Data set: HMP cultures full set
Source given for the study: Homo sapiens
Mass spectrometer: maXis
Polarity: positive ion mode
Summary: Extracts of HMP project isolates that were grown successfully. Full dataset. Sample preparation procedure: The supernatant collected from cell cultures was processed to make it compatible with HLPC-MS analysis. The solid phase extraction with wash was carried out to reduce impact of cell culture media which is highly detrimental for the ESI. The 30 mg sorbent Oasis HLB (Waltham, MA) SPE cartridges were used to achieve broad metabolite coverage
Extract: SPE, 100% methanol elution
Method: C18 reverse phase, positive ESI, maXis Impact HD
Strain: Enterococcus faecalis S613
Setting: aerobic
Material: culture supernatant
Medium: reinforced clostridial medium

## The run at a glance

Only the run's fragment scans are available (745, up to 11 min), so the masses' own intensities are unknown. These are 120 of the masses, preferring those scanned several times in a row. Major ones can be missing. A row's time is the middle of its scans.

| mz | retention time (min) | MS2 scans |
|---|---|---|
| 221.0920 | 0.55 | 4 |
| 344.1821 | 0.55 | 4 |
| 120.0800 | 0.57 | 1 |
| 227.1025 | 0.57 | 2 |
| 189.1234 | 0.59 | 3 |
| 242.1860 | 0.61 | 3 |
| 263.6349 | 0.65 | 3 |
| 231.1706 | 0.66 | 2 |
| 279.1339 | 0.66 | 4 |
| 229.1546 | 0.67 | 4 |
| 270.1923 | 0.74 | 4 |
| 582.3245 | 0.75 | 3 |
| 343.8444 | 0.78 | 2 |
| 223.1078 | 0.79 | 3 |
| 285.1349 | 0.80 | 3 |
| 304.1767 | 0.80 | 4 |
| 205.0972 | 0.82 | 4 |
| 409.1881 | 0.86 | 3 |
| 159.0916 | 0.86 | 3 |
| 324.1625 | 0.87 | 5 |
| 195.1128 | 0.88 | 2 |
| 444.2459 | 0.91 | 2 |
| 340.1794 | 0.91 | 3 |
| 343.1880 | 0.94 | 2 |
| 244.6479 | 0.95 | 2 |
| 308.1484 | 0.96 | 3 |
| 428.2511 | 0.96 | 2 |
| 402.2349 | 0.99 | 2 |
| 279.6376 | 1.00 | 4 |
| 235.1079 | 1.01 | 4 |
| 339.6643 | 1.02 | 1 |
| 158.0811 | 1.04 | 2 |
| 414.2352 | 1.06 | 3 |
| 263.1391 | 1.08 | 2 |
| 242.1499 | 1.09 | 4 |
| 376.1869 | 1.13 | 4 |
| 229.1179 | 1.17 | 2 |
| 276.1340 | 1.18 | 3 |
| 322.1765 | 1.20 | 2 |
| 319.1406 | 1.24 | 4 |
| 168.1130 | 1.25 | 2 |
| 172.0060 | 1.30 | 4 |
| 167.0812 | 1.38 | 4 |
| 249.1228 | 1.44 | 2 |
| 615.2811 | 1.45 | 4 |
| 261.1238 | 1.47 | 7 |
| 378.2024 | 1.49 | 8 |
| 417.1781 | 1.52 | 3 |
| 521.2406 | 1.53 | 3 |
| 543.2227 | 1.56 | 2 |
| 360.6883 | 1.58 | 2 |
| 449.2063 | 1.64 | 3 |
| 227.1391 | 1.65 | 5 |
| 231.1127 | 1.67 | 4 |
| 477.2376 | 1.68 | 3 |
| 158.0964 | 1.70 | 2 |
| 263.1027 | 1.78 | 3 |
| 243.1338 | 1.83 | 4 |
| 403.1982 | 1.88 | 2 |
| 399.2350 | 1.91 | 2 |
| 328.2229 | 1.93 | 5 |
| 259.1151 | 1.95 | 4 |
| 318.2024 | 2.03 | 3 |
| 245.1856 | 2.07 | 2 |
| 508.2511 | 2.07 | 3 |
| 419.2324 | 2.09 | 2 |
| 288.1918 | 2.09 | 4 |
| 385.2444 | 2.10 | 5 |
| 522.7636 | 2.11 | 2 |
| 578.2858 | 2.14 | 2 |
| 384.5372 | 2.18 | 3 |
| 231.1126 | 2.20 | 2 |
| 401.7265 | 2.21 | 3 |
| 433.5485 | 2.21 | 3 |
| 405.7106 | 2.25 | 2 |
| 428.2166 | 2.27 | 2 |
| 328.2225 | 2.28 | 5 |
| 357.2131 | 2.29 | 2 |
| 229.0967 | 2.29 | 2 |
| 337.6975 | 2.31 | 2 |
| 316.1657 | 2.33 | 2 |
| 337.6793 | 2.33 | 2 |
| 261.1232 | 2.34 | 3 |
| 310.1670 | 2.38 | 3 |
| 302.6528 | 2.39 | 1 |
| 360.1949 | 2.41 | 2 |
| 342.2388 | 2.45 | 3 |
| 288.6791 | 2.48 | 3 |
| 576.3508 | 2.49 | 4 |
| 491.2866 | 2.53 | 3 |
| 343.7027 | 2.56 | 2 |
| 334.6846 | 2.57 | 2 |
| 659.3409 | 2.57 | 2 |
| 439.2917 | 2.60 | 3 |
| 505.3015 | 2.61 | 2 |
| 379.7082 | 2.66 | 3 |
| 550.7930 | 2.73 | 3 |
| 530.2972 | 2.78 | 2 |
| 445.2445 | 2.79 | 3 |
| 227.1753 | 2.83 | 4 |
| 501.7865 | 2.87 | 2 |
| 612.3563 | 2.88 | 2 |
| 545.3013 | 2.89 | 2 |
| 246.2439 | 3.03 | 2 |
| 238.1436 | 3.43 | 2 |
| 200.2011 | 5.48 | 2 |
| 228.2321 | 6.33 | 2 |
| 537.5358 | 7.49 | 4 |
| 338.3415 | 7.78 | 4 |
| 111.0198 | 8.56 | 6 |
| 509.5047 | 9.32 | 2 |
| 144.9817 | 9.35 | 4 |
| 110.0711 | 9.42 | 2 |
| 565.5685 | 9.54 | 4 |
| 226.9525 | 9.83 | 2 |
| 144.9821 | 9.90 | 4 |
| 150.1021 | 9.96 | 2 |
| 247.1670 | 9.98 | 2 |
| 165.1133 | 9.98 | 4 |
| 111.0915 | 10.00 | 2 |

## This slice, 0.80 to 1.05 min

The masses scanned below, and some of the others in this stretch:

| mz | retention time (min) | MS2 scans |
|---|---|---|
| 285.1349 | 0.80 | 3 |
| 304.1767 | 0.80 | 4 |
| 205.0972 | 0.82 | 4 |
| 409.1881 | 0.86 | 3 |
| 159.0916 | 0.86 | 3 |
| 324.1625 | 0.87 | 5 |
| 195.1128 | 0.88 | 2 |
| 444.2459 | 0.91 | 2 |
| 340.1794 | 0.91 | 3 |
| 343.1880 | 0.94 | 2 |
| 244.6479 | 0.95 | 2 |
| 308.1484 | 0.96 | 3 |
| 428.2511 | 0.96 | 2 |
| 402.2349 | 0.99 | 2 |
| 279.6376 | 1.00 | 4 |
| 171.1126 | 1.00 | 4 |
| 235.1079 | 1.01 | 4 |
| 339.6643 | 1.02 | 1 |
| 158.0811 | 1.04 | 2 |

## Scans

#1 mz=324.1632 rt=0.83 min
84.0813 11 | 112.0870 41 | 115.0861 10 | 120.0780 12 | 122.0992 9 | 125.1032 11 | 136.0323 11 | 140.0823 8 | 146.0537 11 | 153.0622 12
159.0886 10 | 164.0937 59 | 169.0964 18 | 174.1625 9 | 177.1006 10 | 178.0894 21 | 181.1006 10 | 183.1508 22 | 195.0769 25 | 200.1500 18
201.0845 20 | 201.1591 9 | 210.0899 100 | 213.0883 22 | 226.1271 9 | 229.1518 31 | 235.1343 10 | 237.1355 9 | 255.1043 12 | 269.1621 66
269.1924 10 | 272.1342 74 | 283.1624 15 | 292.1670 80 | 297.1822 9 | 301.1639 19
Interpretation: Low-mass fragments fit 115.0861 C5H11N2O+, 84.0813 C5H10N+. No formula scored well. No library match.

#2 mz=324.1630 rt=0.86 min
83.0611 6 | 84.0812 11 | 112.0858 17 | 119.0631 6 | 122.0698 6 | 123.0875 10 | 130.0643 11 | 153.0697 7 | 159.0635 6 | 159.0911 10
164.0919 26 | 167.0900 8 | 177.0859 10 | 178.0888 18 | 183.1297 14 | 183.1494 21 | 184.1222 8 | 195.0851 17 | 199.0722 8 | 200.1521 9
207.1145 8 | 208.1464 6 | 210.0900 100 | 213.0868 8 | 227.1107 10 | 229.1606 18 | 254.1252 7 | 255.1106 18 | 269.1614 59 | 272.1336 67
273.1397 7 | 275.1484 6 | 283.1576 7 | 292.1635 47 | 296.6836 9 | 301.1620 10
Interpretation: Low-mass fragments fit 130.0643 C9H8N+, 84.0812 C5H10N+, 83.0611 C4H7N2+. No formula scored well. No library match.

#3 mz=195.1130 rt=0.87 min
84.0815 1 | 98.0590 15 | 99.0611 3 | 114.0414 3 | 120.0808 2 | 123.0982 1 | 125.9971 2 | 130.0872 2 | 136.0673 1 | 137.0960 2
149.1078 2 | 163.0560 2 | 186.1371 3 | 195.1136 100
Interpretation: Ion formula probably C10H15N2O2+.
Fragment ions:
- 84.0815 C5H10N+
- 98.0590 C5H8NO+
- 137.0960 C9H13O+
- 149.1078 C9H13N2+
- 195.1136 C10H15N2O2+ (precursor)

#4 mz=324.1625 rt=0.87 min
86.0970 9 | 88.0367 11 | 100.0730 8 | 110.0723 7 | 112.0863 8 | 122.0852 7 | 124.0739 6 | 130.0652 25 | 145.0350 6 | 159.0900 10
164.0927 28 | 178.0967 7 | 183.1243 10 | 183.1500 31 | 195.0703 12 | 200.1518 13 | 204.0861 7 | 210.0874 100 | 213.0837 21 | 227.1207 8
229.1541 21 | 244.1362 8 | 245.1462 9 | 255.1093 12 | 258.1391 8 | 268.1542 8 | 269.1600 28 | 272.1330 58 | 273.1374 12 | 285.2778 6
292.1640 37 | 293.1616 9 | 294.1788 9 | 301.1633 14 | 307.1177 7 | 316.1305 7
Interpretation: Low-mass fragments fit 130.0652 C9H8N+, 86.0970 C5H12N+. Possible markers: 130.0652 (indole methylene). No formula scored well. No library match.

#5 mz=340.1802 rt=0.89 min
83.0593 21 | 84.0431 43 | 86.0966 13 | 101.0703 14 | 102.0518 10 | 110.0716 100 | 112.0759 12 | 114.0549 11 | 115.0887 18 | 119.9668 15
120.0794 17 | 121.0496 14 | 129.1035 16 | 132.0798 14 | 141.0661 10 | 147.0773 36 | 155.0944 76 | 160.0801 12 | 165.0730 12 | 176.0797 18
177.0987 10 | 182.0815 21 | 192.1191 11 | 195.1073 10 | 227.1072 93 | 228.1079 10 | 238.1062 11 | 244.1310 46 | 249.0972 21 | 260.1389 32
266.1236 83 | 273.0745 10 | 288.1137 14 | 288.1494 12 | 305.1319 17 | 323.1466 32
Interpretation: Low-mass fragments fit 114.0549 C5H8NO2+, 101.0703 C4H9N2O+, 86.0966 C5H12N+. No formula scored well. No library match.

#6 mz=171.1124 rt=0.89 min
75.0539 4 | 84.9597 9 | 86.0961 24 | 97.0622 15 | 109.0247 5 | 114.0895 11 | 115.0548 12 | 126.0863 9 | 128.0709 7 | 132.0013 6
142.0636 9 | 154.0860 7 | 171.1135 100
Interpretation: The ion is C8H15N2O2+. A better scan would help confirm this.

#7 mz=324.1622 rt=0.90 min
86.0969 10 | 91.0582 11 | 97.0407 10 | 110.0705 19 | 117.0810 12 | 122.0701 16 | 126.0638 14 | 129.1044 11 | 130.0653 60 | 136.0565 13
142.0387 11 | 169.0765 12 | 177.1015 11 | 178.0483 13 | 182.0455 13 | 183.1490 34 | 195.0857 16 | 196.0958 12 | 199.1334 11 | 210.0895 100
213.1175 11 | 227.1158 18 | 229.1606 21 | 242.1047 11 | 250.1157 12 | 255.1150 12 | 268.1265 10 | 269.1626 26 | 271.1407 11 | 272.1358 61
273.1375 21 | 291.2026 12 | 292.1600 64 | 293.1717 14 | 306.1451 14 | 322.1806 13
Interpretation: Low-mass fragments fit 130.0653 C9H8N+, 86.0969 C5H12N+. Possible markers: 130.0653 (indole methylene). No formula scored well. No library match.

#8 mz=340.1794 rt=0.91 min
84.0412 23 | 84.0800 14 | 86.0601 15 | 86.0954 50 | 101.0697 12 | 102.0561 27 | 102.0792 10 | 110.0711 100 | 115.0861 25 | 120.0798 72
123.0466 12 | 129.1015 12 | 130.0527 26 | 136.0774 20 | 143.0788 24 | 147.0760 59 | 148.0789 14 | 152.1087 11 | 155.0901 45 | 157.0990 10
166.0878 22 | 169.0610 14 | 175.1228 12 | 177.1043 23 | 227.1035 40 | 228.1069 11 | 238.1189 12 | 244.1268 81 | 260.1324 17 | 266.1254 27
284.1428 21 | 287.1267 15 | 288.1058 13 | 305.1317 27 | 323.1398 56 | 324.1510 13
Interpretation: Ion formula probably C18H22N5O2+. A better scan would help confirm this.

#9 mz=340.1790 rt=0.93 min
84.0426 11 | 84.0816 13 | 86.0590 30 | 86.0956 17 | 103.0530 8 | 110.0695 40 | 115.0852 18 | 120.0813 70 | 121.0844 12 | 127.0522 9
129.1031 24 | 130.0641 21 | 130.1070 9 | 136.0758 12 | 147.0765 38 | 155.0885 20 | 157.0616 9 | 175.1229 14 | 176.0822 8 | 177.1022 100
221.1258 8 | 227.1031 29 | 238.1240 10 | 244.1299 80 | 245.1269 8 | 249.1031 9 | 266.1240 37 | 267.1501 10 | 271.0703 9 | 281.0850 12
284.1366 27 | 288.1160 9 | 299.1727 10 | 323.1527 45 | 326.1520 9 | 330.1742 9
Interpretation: Tentatively Alogliptin, Cn1c(=O)cc(N2CCCC(N)C2)n(Cc2ccccc2C#N)c1=O or a related isomer (C18H21N5O2, [M+H]+). A better scan would help confirm this.
Fragment ions:
- 84.0816 C5H10N+
- 86.0590 C4H8NO+
- 86.0956 C5H12N+
- 103.0530 C8H7+
- 129.1031 C6H13N2O+
- 130.0641 C9H8N+
- 136.0758 C8H10NO+
- 175.1229 C11H15N2+
- 176.0822 C9H10N3O+
- 177.1022 C10H13N2O+
- 227.1031 C13H13N3O+•
- 244.1299 C13H16N4O+•
- 245.1269 C14H17N2O2+
- 249.1031 C16H13N2O+
- 267.1501 C17H19N2O+
- 284.1366 C16H18N3O2+
Ranked candidates for C18H21N5O2 [M+H]+:
- Alogliptin, Cn1c(=O)cc(N2CCCC(N)C2)n(Cc2ccccc2C#N)c1=O 0.36
- other 0.64

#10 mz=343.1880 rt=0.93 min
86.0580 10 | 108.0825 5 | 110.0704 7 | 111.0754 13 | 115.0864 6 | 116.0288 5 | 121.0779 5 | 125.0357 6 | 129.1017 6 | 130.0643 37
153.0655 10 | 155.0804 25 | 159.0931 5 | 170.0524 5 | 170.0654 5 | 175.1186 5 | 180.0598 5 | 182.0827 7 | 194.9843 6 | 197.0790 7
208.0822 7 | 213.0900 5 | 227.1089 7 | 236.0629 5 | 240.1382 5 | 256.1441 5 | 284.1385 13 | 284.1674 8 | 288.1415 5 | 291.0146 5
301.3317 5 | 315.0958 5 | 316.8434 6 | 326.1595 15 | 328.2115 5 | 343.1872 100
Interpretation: Tentatively NC(N)=NCCCC1NC(=O)C(Cc2c[nH]c3ccccc23)NC1=O or a related isomer (C17H22N6O2, [M+H]+). Likely class: Indoles and derivatives. A better scan would help confirm this.
Fragment ions:
- 110.0704 C5H8N3+
- 115.0864 C5H11N2O+
- 129.1017 C6H13N2O+
- 130.0643 C9H8N+
- 153.0655 C7H9N2O2+
- 155.0804 C7H11N2O2+
- 175.1186 C6H15N4O2+
- 182.0827 C12H10N2+•
- 197.0790 C6H9N6O2+
- 208.0822 C8H10N5O2+
- 256.1441 C15H18N3O+
- 284.1385 C16H18N3O2+
- 326.1595 C17H20N5O2+
- 343.1872 C17H23N6O2+ (precursor)

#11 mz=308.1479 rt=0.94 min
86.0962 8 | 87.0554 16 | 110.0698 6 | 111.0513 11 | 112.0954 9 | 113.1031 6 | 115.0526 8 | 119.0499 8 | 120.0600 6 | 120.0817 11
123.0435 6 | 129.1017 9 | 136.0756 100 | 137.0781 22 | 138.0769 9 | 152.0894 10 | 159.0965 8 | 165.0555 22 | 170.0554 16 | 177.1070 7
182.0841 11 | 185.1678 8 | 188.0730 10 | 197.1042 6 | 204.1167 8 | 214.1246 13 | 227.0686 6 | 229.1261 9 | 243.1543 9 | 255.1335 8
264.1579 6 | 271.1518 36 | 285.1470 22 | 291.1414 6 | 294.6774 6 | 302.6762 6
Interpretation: Ion formula probably C16H22NO5+.

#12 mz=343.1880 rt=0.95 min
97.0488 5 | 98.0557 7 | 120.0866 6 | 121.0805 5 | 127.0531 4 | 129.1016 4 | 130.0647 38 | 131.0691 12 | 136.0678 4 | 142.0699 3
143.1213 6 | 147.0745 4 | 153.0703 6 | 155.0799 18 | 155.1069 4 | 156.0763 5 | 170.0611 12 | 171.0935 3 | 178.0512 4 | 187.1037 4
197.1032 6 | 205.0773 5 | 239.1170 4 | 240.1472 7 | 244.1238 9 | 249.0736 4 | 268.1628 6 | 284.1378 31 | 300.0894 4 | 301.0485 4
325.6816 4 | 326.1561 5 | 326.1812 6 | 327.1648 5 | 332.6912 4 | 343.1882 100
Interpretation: Ion formula probably C17H23N6O2+.
Fragment ions:
- 127.0531 C10H7+
- 129.1016 C6H13N2O+
- 130.0647 C9H8N+
- 153.0703 C12H9+
- 155.1069 C9H15O2+
- 156.0763 C6H10N3O2+
- 197.1032 C8H13N4O2+
- 239.1170 C15H15N2O+
- 240.1472 C15H18N3+
- 268.1628 C11H20N6O2+•
- 284.1378 C16H18N3O2+
- 343.1882 C17H23N6O2+ (precursor)
Ranked candidates for C17H22N6O2 [M+H]+:
- NC(N)=NCCCC1NC(=O)C(Cc2c[nH]c3ccccc23)NC1=O 0.14
- COC1(CO)CCN(c2nnnn2Cc2cccc3[nH]ccc23)CC1 0.03
- other 0.83

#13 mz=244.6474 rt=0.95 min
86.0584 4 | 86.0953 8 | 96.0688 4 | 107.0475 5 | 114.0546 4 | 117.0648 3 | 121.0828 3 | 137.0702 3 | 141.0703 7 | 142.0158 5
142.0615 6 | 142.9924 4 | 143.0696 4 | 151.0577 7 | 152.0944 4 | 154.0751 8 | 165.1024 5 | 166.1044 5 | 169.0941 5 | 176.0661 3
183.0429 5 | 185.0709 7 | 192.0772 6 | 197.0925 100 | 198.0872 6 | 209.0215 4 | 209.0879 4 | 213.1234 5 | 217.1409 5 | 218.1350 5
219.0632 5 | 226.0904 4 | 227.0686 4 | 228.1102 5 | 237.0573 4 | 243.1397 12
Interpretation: No formula scored well. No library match.

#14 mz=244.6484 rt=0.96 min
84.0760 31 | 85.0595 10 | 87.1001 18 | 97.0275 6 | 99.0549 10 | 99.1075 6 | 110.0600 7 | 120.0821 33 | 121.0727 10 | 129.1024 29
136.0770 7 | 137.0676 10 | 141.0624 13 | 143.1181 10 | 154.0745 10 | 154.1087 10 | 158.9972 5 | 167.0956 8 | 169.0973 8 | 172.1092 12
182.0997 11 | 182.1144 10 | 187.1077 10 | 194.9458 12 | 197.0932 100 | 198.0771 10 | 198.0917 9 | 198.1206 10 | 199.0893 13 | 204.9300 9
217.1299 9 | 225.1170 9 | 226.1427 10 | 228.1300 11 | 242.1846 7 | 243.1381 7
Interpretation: No formula scored well. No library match.

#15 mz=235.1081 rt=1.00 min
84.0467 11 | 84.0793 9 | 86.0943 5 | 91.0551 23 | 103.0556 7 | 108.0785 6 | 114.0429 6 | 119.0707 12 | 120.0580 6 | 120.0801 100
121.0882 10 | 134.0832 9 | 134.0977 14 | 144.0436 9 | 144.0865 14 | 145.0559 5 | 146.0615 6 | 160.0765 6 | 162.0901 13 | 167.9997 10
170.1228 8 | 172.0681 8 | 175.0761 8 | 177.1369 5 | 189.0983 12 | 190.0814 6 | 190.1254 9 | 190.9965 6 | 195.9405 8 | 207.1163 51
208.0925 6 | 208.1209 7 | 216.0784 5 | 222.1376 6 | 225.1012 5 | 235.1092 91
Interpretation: Low-mass fragments fit 119.0707 C5H11O3+, 91.0551 C7H7+. Possible markers: 91.0551 (benzyl or tropylium). No formula scored well. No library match.

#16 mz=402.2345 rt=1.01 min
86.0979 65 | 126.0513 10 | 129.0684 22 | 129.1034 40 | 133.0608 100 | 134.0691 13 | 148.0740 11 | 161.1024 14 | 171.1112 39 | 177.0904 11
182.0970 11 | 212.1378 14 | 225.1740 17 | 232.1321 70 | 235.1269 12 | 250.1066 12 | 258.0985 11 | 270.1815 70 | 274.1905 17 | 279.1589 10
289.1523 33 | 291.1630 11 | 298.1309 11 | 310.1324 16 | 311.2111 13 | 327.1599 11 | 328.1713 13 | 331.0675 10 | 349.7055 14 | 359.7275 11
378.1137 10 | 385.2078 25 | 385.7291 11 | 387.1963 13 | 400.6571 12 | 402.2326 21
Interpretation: Ion formula probably C17H32N5O6+.
Fragment ions:
- 129.0684 C10H9+
- 133.0608 C4H9N2O3+
- 148.0740 C7H8N4+•
- 161.1024 C5H13N4O2+
- 177.0904 C11H13O2+
- 182.0970 C13H12N+
- 212.1378 C10H18N3O2+
- 232.1321 C14H18NO2+
- 270.1815 C13H24N3O3+
- 274.1905 C16H24N3O+
- 328.1713 C14H24N4O5+•
- 385.2078 C17H29N4O6+
- 402.2326 C17H32N5O6+ (precursor)

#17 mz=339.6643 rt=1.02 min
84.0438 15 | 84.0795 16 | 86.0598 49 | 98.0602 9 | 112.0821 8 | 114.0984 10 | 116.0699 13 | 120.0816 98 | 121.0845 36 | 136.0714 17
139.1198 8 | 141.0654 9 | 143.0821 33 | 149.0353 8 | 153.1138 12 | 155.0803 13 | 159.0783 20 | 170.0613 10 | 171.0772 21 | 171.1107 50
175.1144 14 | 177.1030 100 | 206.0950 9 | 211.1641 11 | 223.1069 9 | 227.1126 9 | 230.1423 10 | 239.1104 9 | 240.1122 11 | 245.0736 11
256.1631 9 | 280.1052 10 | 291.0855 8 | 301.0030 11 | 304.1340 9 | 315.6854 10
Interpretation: Low-mass fragments fit 116.0699 C5H10NO2+, 86.0598 C4H8NO+, 84.0795 C5H10N+, 84.0438 C4H6NO+. Possible markers: 84.0795 (lysine or pipecolate immonium), 84.0438 (glutamate or glutamine fragment). No formula scored well. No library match.

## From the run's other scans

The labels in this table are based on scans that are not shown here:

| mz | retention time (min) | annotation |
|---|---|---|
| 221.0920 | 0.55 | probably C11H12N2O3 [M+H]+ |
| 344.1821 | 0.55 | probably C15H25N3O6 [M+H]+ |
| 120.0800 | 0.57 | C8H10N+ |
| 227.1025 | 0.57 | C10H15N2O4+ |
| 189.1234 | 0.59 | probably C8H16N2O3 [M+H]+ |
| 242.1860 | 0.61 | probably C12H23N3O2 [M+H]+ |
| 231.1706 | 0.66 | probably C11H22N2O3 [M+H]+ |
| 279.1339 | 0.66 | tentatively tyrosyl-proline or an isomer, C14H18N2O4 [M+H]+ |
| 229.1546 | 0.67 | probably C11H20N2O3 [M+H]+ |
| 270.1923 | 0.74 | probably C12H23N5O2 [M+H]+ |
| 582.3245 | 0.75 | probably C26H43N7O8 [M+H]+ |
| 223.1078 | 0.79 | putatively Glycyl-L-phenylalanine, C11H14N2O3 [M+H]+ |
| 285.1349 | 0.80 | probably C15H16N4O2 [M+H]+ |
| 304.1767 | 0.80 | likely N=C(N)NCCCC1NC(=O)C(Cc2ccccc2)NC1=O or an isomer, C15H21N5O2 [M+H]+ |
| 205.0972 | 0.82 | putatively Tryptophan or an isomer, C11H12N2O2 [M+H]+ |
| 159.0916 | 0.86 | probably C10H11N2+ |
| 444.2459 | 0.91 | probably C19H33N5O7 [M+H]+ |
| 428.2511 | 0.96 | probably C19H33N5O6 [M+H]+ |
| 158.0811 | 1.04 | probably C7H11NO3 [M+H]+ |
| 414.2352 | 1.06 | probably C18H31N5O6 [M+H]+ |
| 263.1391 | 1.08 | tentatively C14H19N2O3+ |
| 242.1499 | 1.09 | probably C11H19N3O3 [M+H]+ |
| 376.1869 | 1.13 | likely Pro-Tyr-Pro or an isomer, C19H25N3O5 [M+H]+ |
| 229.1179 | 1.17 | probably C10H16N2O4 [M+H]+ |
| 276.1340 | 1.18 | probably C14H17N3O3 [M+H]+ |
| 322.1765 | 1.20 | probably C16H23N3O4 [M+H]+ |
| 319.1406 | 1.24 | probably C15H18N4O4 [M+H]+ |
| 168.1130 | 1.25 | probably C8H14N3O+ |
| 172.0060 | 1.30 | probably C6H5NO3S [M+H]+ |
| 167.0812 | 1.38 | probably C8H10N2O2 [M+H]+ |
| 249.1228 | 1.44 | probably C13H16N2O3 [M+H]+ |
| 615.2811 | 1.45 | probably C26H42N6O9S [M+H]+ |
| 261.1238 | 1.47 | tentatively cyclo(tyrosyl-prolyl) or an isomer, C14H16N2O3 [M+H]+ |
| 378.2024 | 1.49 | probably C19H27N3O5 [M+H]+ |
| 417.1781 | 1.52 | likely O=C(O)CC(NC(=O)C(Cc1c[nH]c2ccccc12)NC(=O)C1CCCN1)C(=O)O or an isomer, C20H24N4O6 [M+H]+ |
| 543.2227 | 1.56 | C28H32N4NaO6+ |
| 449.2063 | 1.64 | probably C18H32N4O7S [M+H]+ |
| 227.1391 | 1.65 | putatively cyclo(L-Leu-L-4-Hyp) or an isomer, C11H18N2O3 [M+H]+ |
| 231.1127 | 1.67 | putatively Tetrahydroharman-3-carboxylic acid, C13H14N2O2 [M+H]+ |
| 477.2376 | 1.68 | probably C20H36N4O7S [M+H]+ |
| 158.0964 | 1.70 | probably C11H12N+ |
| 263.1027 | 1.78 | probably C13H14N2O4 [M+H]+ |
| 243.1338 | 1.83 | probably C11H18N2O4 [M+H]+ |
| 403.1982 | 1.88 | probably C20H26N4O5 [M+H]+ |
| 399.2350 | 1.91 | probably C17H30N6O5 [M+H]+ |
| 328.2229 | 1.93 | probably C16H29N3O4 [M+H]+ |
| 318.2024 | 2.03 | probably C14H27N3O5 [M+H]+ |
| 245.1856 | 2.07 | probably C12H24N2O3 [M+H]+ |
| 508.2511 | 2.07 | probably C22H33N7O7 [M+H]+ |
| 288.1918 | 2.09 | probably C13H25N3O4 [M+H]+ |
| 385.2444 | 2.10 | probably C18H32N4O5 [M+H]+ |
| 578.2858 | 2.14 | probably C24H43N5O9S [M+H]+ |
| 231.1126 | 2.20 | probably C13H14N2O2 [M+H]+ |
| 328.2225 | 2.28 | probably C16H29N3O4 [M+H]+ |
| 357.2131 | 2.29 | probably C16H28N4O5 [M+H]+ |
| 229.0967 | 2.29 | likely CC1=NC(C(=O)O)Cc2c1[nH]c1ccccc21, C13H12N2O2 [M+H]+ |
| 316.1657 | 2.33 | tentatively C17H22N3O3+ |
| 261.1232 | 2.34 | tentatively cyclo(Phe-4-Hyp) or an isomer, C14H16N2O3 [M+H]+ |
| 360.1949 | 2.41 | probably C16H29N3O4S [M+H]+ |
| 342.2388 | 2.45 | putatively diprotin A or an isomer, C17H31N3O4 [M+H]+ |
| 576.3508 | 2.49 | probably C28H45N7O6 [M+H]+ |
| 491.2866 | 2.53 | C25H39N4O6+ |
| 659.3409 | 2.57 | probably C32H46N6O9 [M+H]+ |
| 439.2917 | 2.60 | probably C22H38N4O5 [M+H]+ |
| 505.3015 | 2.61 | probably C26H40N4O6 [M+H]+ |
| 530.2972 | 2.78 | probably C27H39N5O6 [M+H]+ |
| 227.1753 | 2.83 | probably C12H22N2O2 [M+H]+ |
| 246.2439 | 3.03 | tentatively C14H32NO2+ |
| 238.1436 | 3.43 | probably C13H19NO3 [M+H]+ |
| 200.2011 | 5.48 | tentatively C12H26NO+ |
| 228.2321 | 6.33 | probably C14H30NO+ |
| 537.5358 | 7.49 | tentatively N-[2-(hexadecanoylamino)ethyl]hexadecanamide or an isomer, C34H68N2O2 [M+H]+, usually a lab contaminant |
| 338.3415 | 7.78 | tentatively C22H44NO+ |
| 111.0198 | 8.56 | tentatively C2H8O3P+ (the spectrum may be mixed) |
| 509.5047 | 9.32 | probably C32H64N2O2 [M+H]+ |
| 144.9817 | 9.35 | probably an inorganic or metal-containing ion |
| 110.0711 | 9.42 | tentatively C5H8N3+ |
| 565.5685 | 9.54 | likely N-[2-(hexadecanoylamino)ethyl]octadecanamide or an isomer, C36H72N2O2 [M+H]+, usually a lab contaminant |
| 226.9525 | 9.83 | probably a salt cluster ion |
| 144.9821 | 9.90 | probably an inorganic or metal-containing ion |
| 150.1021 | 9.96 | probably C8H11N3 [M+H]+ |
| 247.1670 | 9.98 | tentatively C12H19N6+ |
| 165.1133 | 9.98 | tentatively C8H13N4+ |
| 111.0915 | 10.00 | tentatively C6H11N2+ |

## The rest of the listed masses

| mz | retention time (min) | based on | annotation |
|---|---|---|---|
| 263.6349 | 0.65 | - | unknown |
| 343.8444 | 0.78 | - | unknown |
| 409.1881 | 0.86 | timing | probably [2M+H]+ of the molecule that gives 205.0972 (putatively Tryptophan or an isomer) |
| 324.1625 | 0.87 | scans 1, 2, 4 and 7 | unknown |
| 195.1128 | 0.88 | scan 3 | tentatively C10H15N2O2+ |
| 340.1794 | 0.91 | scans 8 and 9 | tentatively Alogliptin or an isomer, C18H21N5O2 [M+H]+ |
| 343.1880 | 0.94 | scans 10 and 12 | tentatively NC(N)=NCCCC1NC(=O)C(Cc2c[nH]c3ccccc23)NC1=O or an isomer, C17H22N6O2 [M+H]+ |
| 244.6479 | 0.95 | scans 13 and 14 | unknown |
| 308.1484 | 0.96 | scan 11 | tentatively C16H22NO5+ |
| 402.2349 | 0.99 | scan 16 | tentatively C17H32N5O6+ |
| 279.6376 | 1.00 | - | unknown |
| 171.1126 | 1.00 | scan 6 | probably C8H15N2O2+ |
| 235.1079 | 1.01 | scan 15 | unknown |
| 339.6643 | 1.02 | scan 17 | unknown |
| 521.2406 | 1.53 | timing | probably [2M+H]+ of the molecule that gives 261.1238 (tentatively cyclo(tyrosyl-prolyl) or an isomer) |
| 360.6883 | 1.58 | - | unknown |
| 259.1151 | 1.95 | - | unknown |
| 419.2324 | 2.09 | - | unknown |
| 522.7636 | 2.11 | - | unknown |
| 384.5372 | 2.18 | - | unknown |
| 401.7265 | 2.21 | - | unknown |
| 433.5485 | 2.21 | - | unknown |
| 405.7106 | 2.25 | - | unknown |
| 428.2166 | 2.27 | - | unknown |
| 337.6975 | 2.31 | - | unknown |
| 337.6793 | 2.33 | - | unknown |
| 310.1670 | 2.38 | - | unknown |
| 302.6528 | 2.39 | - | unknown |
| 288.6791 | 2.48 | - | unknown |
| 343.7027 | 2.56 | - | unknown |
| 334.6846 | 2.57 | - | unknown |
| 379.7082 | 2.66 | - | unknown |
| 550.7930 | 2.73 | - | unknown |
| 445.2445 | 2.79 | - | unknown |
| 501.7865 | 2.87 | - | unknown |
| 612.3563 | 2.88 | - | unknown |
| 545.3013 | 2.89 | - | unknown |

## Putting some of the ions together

- At 0.82 min, 2 masses probably come from one molecule, putatively Tryptophan or an isomer (C11H12N2O2): 205.0972 [M+H]+ and 409.1881 [2M+H]+.
- At 1.47 min, 2 masses probably come from one molecule, tentatively cyclo(tyrosyl-prolyl) or an isomer (C14H16N2O3): 261.1238 [M+H]+ and 521.2406 [2M+H]+.